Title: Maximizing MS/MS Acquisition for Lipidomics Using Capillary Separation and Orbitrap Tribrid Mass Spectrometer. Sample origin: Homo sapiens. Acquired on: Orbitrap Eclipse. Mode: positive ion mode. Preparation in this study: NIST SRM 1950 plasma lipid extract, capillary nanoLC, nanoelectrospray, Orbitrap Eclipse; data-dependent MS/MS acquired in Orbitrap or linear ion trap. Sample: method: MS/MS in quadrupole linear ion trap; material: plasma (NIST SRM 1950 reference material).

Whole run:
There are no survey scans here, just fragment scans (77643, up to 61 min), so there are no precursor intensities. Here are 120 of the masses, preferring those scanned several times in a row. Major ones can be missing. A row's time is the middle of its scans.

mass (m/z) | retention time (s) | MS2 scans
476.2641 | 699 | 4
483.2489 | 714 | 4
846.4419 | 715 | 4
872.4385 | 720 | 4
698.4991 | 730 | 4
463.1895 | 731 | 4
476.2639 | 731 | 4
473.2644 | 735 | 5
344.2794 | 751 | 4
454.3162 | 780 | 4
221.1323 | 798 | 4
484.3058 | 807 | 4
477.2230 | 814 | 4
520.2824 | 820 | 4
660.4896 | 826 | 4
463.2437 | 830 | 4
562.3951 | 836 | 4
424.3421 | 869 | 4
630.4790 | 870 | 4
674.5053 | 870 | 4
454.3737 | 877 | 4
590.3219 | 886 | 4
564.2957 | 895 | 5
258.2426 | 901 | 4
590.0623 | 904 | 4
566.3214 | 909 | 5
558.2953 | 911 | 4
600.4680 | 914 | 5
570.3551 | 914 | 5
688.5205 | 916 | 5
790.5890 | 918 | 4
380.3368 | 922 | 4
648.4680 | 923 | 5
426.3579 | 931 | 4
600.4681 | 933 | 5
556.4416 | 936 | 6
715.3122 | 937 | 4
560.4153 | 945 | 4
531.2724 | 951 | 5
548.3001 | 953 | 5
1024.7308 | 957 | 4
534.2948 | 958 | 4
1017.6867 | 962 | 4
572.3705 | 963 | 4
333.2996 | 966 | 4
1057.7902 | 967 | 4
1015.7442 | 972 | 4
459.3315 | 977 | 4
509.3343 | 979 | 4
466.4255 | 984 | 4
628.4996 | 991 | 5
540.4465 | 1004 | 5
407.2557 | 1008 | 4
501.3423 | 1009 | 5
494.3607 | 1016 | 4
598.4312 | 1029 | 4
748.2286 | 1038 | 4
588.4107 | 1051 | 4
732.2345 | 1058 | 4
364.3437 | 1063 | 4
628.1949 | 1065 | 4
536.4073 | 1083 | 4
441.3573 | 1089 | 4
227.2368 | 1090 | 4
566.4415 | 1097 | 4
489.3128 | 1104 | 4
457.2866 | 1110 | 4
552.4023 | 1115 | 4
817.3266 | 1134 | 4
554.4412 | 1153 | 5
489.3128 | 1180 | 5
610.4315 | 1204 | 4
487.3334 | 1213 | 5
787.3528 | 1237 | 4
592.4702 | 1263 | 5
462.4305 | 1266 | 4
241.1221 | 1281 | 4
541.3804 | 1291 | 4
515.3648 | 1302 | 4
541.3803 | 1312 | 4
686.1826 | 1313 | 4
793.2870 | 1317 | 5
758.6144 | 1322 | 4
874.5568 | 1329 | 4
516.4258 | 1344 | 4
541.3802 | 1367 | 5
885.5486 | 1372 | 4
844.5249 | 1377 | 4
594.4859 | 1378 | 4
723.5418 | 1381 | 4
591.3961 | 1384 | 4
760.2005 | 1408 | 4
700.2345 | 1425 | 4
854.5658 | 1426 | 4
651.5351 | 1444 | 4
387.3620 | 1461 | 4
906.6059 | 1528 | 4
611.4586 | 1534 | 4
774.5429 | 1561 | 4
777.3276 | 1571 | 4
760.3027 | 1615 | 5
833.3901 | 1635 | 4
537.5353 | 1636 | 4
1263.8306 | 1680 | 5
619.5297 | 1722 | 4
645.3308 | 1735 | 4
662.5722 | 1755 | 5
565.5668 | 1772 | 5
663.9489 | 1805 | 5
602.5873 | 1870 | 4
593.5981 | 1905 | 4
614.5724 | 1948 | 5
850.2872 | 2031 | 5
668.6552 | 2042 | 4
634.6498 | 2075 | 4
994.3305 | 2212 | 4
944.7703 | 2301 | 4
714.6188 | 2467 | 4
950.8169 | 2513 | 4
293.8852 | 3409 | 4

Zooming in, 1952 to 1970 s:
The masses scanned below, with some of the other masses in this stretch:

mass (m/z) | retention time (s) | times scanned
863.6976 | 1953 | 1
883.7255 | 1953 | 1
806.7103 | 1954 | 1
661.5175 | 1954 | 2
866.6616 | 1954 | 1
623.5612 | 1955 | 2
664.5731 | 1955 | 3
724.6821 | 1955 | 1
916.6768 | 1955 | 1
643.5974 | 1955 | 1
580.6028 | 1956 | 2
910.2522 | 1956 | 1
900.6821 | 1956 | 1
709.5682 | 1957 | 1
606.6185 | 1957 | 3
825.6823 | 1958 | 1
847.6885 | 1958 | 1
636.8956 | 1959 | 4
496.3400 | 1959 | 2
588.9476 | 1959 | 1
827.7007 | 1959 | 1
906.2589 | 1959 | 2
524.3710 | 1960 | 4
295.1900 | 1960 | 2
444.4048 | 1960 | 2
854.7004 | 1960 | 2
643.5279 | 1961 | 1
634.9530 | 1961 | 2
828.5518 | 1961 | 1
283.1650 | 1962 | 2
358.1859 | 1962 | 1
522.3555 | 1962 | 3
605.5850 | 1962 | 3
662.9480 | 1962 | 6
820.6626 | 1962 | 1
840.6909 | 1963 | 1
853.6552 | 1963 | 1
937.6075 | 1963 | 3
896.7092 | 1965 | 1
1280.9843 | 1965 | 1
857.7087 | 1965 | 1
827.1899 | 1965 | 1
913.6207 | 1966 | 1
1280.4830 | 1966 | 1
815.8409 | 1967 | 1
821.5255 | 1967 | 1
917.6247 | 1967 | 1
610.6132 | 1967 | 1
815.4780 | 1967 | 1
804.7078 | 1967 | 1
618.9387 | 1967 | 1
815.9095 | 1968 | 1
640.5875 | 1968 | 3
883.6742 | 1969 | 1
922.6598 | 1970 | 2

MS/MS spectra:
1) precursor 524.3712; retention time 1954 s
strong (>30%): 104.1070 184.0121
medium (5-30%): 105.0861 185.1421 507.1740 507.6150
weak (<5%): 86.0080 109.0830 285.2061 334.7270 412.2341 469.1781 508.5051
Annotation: The ion is C26H55NO7P+.
Assigned peaks:
285.2061 C16H29O4+
104.1070 C5H14NO+

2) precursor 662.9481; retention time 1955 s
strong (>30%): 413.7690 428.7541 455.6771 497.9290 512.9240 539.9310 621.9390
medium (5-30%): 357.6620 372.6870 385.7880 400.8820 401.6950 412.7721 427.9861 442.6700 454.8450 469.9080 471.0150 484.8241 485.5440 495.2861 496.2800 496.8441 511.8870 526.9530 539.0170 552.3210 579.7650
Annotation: Reads as inorganic or metal-containing ion.

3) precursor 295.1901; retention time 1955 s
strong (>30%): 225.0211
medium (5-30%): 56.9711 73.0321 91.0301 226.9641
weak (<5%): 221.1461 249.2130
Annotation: Reads as siloxane background ion. A better scan would help confirm this.

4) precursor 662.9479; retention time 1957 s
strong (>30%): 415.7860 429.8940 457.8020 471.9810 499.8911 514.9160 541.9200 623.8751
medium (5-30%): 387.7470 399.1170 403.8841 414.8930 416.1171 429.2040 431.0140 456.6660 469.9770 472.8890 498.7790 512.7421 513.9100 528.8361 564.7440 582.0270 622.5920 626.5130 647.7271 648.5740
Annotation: Reads as inorganic or metal-containing ion.

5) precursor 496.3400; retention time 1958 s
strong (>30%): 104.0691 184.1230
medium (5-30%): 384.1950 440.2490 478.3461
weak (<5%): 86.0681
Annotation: The ion is C24H51NO7P+. A better scan would help confirm this.

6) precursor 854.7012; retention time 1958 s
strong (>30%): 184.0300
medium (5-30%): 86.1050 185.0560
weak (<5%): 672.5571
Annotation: Tentative composition C50H97NO7P+. A better scan would help confirm this.
Assigned peaks:
185.0560 C5H14O5P+

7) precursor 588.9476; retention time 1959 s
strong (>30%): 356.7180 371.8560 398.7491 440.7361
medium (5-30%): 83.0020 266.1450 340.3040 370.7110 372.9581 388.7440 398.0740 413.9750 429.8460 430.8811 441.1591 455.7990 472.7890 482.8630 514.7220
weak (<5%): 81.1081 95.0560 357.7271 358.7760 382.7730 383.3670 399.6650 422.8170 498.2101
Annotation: Reads as inorganic or metal-containing ion.

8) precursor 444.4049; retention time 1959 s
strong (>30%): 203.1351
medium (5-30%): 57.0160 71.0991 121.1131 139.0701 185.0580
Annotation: Tentative composition C26H54NO4+. A better scan would help confirm this. Much of the strong signal is not assigned to this ion.

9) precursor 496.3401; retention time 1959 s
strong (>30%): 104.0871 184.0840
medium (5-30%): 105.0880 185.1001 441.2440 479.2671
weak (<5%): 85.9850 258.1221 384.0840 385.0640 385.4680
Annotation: The ion is C24H51NO7P+. A better scan would help confirm this. Much of the strong signal is not assigned to this ion.

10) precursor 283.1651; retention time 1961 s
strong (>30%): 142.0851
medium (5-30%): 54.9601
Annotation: Tentative composition C14H23N2O4+. A better scan would help confirm this.
Assigned peaks:
142.0851 C7H12NO2+ loss of C7H11NO2

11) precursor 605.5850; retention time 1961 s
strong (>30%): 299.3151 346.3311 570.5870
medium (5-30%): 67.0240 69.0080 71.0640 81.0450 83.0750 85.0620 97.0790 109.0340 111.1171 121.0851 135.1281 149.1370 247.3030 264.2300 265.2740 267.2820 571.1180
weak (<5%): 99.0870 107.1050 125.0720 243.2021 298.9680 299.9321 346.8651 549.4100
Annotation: No confident formula. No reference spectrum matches.

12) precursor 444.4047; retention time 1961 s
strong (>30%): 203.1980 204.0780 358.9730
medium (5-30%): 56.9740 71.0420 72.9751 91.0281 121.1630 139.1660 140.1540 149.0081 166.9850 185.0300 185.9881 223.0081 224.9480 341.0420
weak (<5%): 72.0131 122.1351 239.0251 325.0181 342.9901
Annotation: Tentative composition C26H54NO4+. A better scan would help confirm this. Much of the strong signal is not assigned to this ion.

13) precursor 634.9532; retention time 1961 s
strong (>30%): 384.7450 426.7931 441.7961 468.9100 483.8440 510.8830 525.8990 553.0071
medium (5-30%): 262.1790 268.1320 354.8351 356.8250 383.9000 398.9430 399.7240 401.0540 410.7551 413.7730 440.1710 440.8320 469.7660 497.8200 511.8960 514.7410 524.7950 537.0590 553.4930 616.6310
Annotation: Reads as inorganic or metal-containing ion.

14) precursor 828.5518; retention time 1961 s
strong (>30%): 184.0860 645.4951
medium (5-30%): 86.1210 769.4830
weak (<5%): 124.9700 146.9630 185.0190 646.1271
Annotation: Tentatively the lipid PC 38:6 (C46H80NO8P, [M+Na]+). This ion alone may not settle the call.
Assigned peaks:
645.4951 C38H71NaO4P+ loss of C8H9NO4

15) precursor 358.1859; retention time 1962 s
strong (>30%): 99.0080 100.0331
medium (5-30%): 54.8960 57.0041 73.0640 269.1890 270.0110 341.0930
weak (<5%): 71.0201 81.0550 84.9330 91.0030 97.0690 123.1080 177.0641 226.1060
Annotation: Tentative composition C17H28NO7+.
Assigned peaks:
226.1060 C11H16NO4+ loss of C6H12O3
99.0080 C4H3O3+
91.0030 C2H3O4+
73.0640 C4H9O+

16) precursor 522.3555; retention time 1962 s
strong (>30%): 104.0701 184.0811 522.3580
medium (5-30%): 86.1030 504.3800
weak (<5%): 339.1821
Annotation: The ion is C26H53NO7P+. A better scan would help confirm this.

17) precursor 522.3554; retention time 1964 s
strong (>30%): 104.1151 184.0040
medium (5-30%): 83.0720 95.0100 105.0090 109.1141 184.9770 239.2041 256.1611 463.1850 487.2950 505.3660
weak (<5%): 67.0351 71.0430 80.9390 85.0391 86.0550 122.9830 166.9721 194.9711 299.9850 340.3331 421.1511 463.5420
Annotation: Tentative composition C26H53NO7P+. A better scan would help confirm this.

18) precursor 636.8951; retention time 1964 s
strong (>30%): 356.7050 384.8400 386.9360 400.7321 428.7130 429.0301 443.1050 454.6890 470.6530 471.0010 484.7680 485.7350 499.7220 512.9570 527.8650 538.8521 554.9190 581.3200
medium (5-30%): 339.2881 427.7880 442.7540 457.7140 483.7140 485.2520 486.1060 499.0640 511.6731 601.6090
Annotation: Reads as inorganic or metal-containing ion.

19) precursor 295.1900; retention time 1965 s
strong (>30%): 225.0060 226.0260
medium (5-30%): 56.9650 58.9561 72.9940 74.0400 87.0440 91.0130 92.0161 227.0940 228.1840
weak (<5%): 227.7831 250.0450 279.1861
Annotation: Reads as siloxane background ion. A better scan would help confirm this.

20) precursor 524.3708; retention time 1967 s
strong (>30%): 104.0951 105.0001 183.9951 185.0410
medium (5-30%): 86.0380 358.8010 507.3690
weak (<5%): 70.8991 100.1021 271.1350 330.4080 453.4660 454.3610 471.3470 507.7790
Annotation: Tentative composition C26H55NO7P+. Much of the strong signal is not assigned to this ion.

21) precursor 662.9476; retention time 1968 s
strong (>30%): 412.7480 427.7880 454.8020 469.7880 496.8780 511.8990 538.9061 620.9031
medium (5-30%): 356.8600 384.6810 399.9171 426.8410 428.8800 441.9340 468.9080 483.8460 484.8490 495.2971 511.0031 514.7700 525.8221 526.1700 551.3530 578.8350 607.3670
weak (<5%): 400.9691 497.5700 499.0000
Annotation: Reads as inorganic or metal-containing ion.

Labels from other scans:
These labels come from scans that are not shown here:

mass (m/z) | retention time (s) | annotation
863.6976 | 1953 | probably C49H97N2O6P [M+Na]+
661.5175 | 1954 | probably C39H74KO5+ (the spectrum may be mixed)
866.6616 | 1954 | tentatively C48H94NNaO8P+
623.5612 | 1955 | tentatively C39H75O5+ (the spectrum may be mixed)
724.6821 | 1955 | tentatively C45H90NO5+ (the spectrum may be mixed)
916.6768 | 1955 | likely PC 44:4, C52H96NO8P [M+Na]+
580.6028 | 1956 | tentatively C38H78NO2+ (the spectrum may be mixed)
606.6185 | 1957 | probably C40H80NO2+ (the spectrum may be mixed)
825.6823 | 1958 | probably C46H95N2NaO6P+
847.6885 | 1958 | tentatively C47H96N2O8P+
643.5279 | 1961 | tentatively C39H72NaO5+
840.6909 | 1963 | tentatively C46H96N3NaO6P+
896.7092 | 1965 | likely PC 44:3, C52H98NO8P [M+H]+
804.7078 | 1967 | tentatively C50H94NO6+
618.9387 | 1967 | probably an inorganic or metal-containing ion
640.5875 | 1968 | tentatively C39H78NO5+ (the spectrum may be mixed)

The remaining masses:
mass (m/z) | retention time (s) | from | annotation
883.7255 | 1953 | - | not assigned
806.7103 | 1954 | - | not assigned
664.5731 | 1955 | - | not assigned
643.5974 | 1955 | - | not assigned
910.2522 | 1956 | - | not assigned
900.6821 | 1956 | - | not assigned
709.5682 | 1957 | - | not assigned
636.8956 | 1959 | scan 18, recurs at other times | probably an inorganic or metal-containing ion (perhaps background, or a peak's tail)
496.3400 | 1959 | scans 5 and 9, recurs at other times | probably C24H51NO7P+ (perhaps background, or a peak's tail)
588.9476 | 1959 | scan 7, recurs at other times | probably an inorganic or metal-containing ion (perhaps background, or a peak's tail)
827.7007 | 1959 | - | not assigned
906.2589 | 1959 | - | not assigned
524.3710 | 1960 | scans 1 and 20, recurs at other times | C26H55NO7P+ (perhaps background, or a peak's tail)
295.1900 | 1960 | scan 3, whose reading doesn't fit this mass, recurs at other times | not assigned (perhaps background, or a peak's tail)
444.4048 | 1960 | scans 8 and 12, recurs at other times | tentatively C26H54NO4+ (the spectrum may be mixed) (perhaps background, or a peak's tail)
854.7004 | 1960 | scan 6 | tentatively C50H97NO7P+
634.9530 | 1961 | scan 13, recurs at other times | probably an inorganic or metal-containing ion (perhaps background, or a peak's tail)
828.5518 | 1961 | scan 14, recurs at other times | tentatively PC 38:6, C46H80NO8P [M+Na]+ (perhaps background, or a peak's tail)
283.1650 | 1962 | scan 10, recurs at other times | tentatively C14H23N2O4+ (perhaps background, or a peak's tail)
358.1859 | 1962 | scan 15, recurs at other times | tentatively C17H28NO7+ (perhaps background, or a peak's tail)
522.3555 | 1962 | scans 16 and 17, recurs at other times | probably C26H53NO7P+ (perhaps background, or a peak's tail)
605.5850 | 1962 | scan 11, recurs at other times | not assigned (perhaps background, or a peak's tail)
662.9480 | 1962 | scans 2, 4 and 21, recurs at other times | probably an inorganic or metal-containing ion (perhaps background, or a peak's tail)
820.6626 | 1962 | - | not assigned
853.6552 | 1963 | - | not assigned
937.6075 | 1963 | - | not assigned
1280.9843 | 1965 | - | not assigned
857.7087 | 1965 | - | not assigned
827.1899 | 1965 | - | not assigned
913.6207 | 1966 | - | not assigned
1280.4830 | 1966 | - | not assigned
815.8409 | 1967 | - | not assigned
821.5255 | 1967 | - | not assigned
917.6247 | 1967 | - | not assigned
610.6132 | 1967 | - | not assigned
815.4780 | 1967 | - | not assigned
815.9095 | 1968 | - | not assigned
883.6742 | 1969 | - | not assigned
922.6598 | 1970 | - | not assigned